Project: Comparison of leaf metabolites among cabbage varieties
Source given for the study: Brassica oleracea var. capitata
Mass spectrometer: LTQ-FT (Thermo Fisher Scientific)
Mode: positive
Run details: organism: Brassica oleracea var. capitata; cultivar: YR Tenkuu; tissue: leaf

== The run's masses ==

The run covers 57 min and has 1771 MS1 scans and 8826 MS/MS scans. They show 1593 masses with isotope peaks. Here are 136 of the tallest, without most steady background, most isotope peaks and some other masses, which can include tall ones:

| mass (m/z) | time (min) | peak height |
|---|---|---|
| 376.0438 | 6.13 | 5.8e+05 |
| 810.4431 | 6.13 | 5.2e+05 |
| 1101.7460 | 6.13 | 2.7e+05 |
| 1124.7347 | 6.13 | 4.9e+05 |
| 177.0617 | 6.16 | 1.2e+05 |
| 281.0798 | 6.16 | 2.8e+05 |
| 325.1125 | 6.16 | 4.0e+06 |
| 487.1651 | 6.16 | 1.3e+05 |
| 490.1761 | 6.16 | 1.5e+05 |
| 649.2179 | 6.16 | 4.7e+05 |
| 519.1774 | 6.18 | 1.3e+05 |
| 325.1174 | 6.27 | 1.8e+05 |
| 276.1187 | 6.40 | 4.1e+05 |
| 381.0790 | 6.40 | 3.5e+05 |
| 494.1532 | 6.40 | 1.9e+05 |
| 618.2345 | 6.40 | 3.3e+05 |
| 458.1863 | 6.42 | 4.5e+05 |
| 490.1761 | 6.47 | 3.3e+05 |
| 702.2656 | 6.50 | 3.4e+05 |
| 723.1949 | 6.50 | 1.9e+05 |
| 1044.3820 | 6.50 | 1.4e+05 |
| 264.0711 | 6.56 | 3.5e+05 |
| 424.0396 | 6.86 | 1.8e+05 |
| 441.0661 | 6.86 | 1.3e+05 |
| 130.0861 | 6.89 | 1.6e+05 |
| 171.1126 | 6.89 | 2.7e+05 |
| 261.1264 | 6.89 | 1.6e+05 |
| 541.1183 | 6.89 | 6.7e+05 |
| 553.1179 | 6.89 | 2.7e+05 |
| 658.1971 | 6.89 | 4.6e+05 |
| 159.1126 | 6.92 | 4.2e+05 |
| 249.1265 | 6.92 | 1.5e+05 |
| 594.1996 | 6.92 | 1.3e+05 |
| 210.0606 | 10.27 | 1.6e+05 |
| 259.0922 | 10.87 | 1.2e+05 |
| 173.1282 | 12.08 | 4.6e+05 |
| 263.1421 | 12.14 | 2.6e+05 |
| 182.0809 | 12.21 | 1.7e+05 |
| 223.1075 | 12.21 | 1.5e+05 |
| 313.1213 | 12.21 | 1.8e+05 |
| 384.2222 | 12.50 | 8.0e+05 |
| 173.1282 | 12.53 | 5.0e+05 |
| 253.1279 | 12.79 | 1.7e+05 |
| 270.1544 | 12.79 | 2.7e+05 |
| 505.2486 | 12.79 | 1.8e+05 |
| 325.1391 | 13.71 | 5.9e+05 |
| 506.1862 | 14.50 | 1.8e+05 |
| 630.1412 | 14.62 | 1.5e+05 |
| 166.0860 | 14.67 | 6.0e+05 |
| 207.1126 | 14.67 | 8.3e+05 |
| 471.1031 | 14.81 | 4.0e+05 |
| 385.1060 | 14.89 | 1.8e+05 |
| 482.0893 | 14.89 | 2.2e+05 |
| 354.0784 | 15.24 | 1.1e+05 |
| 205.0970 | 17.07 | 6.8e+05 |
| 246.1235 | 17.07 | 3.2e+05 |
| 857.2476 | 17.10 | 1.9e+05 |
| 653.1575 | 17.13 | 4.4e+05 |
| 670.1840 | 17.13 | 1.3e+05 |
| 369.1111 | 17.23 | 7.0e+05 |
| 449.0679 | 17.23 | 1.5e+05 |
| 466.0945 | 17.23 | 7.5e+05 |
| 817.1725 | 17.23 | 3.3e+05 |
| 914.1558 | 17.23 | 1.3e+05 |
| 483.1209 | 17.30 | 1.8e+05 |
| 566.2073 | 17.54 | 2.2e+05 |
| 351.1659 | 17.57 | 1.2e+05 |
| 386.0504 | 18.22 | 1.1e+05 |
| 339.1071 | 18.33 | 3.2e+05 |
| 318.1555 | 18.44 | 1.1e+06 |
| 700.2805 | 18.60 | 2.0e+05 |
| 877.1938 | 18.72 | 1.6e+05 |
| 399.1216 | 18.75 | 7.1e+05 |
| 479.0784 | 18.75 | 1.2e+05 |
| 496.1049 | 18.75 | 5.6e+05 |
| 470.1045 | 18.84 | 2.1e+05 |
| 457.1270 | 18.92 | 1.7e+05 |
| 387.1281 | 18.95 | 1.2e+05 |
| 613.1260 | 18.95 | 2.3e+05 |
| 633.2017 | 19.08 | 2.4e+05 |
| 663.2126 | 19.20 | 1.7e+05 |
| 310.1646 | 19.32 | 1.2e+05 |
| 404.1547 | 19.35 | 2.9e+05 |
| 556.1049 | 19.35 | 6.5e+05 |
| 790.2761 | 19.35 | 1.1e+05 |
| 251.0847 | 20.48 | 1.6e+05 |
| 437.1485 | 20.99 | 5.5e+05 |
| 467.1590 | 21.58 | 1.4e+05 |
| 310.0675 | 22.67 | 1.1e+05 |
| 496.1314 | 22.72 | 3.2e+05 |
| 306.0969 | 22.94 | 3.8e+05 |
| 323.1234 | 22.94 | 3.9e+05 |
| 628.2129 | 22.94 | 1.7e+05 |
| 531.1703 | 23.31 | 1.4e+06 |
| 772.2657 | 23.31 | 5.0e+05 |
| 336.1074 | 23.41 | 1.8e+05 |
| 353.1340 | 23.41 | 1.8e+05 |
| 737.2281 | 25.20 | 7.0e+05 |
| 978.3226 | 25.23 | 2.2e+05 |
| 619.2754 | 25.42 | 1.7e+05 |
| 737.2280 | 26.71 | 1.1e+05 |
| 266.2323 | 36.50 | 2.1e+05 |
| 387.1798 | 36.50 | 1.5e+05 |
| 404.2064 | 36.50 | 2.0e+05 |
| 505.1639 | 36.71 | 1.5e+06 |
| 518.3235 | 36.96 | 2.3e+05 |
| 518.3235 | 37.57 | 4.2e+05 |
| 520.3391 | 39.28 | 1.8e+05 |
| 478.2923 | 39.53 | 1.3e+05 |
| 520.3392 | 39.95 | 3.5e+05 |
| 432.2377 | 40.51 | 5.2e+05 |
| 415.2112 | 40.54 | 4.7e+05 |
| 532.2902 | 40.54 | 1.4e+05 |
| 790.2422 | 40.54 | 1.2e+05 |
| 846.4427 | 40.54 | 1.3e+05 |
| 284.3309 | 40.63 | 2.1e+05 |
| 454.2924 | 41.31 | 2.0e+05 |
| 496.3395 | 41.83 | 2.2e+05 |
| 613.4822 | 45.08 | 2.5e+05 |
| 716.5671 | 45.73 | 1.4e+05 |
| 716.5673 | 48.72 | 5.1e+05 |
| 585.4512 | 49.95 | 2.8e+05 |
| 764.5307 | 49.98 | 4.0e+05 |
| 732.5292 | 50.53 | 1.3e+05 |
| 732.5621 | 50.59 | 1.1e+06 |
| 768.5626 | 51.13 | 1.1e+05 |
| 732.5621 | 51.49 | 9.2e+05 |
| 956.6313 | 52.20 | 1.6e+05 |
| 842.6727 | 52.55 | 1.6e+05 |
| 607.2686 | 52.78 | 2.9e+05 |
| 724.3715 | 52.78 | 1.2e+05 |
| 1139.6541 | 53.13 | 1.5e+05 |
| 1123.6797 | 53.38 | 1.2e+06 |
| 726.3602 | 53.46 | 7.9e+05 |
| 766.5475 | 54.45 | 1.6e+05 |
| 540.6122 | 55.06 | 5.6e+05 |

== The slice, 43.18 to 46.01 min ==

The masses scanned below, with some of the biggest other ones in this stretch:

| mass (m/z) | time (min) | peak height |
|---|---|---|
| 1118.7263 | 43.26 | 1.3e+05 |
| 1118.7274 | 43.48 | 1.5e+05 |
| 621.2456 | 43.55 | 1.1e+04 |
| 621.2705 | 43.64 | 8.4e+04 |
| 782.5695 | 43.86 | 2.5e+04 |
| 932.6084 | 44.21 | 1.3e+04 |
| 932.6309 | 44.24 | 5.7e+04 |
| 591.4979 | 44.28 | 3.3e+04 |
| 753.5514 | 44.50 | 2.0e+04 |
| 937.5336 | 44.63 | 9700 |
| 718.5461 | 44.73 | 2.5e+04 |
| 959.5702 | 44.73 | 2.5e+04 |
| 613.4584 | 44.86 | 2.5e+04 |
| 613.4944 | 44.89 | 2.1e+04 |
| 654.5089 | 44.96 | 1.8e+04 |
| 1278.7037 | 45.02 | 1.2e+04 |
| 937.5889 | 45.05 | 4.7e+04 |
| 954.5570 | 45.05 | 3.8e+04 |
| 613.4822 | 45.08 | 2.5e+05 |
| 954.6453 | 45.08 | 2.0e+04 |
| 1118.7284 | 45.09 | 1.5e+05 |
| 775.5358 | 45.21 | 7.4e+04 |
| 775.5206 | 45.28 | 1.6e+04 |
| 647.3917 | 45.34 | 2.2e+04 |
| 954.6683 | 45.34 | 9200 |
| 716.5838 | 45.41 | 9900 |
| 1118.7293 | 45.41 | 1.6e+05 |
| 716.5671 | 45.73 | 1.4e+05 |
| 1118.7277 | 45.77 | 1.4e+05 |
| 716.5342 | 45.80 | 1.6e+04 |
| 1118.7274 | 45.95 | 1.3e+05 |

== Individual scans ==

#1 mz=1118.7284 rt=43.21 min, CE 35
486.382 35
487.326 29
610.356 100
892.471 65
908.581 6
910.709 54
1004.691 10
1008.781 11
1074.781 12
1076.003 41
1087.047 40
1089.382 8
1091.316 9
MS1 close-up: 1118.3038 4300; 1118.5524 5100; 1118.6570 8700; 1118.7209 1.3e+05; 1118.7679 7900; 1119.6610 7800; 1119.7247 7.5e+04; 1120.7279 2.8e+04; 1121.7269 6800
Tentative composition C60H96N9O11+. This ion alone may not settle the call. Some main peaks are unassigned, so the spectrum may be mixed.

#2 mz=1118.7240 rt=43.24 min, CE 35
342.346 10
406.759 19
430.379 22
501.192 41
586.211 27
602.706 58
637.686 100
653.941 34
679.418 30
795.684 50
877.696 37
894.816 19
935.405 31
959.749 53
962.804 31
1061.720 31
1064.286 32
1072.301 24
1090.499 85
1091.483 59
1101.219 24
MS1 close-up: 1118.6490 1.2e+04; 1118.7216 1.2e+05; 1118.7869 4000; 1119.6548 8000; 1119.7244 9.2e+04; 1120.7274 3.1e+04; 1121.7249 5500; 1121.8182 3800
Tentative composition C60H96N9O11+. This ion alone may not settle the call. Some main peaks are unassigned, so the spectrum may be mixed.

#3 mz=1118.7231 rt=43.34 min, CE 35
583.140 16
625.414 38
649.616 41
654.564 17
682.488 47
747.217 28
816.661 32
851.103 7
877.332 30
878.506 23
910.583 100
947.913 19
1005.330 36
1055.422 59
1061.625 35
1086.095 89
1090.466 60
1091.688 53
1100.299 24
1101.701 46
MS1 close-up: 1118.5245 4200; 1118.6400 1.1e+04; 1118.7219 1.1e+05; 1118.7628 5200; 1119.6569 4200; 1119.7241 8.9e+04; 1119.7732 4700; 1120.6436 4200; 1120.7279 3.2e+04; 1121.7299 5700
Tentatively Aureobasidin A, CCC(C)C1NC(=O)C2CCCN2C(=O)C(Cc2ccccc2)N(C)C(=O)C(Cc2ccccc2)NC(=O)C(C(C)C)N(C)C(=O)C(C(C)CC)OC(=O)C(C(C)(C)O)N(C)C(=O)C(CC(C)C)NC(=O)C(C(C)C)N(C)C1=O or a related isomer (C60H92N8O11, [M+NH4]+). This ion alone may not settle the call. Estimated probability 0.51.
Peaks:
- m/z 1101.701 C60H93N8O11+

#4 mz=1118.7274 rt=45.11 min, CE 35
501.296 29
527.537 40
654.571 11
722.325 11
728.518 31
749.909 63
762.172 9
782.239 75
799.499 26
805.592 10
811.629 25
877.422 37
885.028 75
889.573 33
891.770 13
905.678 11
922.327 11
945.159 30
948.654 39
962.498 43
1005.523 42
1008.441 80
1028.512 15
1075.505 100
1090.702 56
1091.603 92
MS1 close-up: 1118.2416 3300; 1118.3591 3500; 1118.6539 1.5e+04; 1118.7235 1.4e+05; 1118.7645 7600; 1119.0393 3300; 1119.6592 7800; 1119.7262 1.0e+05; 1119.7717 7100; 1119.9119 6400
Tentative composition C60H96N9O11+. This ion alone may not settle the call. Some main peaks are unassigned, so the spectrum may be mixed.

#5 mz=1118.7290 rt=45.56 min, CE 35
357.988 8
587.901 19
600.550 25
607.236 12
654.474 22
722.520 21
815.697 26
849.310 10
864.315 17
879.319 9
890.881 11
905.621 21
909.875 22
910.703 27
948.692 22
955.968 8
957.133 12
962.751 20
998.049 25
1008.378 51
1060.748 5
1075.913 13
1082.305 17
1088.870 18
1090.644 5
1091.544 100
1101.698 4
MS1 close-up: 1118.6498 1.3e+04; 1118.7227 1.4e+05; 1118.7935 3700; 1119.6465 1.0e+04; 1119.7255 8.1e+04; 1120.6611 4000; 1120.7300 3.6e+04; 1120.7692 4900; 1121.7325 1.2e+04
Tentative composition C60H96N9O11+. This ion alone may not settle the call. Some main peaks are unassigned, so the spectrum may be mixed.

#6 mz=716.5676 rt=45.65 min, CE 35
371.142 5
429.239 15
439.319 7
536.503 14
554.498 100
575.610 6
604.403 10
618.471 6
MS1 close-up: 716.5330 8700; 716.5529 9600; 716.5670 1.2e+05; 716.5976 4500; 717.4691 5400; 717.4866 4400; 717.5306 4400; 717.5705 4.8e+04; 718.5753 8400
Tentative composition C40H78NO9+. Estimated probability 0.57.
Peaks:
- m/z 536.503 C34H66NO3+
- m/z 554.498 C37H64NO2+
- m/z 618.471 C37H64NO6+

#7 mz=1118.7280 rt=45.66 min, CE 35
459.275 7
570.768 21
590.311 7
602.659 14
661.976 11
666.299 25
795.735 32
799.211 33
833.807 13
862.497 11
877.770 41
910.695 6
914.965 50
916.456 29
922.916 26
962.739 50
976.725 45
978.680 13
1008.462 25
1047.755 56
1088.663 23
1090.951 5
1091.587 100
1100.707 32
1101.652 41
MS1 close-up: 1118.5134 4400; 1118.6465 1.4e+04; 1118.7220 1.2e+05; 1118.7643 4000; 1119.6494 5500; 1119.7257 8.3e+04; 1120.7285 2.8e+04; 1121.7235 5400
Tentative composition C60H96N9O11+. This ion alone may not settle the call. Some main peaks are unassigned, so the spectrum may be mixed.

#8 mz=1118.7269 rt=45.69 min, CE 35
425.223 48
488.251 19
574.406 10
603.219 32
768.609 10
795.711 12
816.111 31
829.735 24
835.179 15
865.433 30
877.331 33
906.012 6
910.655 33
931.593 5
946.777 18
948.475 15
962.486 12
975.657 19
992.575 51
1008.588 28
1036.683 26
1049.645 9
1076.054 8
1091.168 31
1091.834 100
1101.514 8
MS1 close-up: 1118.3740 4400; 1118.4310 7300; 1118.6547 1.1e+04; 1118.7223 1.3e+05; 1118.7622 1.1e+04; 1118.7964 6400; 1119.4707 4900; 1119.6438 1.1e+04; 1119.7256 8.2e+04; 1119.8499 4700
Tentative composition C60H96N9O11+. This ion alone may not settle the call. Some main peaks are unassigned, so the spectrum may be mixed.

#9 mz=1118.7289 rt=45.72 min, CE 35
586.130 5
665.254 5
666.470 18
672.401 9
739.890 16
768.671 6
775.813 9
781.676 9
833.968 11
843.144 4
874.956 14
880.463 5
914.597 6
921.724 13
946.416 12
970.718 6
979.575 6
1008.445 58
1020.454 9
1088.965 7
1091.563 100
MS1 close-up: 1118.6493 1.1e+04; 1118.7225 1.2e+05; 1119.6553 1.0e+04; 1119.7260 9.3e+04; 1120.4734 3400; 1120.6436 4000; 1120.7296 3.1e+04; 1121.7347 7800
Tentative composition C60H96N9O11+. This ion alone may not settle the call. Some main peaks are unassigned, so the spectrum may be mixed.

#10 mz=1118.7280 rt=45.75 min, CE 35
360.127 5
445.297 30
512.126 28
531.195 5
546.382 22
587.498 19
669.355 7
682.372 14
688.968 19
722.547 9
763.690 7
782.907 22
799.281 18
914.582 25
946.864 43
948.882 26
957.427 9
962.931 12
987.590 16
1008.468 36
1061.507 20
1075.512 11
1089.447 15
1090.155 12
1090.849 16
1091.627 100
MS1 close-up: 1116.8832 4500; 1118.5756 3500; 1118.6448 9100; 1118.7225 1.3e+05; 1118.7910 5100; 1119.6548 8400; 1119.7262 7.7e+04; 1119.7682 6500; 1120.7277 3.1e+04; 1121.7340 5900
Tentative composition C60H96N9O11+. This ion alone may not settle the call. Some main peaks are unassigned, so the spectrum may be mixed.

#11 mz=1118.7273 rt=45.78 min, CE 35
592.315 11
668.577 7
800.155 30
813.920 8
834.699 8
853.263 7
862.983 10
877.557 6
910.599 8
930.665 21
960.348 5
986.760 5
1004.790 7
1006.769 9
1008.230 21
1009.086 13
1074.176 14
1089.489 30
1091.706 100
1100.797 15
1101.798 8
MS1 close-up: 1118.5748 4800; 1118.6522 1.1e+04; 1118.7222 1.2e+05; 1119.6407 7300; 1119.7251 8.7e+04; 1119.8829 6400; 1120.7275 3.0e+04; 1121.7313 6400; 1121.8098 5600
Tentative composition C60H96N9O11+. This ion alone may not settle the call. Some main peaks are unassigned, so the spectrum may be mixed.

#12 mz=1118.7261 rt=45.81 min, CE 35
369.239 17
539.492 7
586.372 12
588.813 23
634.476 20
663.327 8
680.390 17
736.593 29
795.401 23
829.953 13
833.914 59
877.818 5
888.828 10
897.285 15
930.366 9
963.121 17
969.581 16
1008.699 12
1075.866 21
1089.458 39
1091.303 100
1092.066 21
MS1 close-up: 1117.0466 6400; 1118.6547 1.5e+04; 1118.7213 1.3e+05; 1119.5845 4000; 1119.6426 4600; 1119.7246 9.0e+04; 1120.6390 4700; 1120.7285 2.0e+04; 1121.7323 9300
Tentative composition C60H96N9O11+. This ion alone may not settle the call. Some main peaks are unassigned, so the spectrum may be mixed.

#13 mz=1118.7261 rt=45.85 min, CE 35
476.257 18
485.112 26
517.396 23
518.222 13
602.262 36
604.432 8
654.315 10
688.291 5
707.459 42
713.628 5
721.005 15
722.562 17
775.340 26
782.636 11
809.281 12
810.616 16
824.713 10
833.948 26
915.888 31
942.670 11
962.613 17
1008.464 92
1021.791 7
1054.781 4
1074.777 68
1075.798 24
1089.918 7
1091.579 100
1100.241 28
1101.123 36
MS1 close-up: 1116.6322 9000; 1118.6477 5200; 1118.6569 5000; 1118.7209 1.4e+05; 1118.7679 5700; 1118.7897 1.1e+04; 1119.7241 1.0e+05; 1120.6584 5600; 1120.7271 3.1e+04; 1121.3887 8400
Tentative composition C60H96N9O11+. This ion alone may not settle the call. Some main peaks are unassigned, so the spectrum may be mixed.

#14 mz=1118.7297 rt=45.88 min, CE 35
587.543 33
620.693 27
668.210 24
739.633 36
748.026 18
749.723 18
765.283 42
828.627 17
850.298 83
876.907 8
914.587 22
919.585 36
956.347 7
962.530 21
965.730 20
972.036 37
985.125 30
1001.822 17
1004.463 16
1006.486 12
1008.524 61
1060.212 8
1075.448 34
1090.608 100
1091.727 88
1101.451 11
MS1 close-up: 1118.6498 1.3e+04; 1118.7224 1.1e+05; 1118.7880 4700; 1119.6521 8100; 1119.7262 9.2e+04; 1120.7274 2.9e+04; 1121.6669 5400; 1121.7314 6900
Tentative composition C60H96N9O11+. This ion alone may not settle the call. Some main peaks are unassigned, so the spectrum may be mixed.

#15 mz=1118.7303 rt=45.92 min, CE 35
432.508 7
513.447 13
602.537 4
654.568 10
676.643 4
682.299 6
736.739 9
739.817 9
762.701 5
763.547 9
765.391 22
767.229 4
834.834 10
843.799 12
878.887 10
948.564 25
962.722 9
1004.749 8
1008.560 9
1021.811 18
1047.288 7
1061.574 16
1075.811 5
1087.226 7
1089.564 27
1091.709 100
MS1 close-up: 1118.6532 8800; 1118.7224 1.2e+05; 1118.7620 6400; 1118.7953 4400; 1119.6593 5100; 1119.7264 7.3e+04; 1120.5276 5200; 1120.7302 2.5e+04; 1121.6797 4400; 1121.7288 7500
Tentatively Aureobasidin A, CCC(C)C1NC(=O)C2CCCN2C(=O)C(Cc2ccccc2)N(C)C(=O)C(Cc2ccccc2)NC(=O)C(C(C)C)N(C)C(=O)C(C(C)CC)OC(=O)C(C(C)(C)O)N(C)C(=O)C(CC(C)C)NC(=O)C(C(C)C)N(C)C1=O or a related isomer (C60H92N8O11, [M+NH4]+). This ion alone may not settle the call. Estimated probability 0.52.
Peaks:
- m/z 1091.709 C59H95N8O11+

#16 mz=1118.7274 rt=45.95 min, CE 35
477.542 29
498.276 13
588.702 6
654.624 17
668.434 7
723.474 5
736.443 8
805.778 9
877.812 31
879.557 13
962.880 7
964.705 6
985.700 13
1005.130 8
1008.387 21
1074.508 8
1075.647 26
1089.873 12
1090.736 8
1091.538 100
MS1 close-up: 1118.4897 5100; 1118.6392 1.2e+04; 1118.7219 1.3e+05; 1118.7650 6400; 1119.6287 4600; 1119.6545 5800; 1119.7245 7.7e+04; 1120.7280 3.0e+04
Tentative composition C60H96N9O11+. This ion alone may not settle the call. Some main peaks are unassigned, so the spectrum may be mixed.

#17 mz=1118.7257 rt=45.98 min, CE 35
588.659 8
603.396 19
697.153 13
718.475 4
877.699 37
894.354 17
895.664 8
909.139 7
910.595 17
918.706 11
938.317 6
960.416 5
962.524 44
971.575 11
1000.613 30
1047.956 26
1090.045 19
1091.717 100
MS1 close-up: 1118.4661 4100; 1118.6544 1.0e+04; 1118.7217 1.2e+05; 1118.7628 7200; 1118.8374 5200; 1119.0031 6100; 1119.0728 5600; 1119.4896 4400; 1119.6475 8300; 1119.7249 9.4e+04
Tentative composition C60H96N9O11+. This ion alone may not settle the call.

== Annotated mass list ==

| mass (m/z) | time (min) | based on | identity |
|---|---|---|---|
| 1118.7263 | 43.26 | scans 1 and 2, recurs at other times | tentatively C60H96N9O11+ (the spectrum may be mixed) (perhaps background, or a peak's tail) |
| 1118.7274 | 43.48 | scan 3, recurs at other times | tentatively Aureobasidin A or an isomer, C60H92N8O11 [M+NH4]+ (perhaps background, or a peak's tail) |
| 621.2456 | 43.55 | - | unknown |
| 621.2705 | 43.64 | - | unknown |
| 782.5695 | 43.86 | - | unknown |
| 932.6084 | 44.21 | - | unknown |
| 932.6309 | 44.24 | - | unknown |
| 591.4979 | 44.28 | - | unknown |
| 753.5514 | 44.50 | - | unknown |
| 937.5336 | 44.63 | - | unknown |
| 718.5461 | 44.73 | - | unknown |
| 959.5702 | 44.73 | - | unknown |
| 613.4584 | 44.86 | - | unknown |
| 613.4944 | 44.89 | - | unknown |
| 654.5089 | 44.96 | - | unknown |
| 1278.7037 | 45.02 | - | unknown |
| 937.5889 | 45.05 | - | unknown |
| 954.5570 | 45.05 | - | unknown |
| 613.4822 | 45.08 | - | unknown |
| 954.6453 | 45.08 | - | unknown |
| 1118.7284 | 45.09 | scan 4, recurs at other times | tentatively C60H96N9O11+ (the spectrum may be mixed) (perhaps background, or a peak's tail) |
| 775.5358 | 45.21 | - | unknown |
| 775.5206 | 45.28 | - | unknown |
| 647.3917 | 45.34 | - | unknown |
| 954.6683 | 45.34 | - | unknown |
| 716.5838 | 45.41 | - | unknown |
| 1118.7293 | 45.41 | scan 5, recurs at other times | tentatively C60H96N9O11+ (the spectrum may be mixed) (perhaps background, or a peak's tail) |
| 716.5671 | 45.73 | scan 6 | tentatively C40H78NO9+ |
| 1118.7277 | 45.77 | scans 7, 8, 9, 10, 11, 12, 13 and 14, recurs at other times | tentatively C60H96N9O11+ (the spectrum may be mixed) (perhaps background, or a peak's tail) |
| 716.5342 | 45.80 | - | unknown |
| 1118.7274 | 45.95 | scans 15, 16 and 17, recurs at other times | tentatively Aureobasidin A or an isomer, C60H92N8O11 [M+NH4]+ (perhaps background, or a peak's tail) |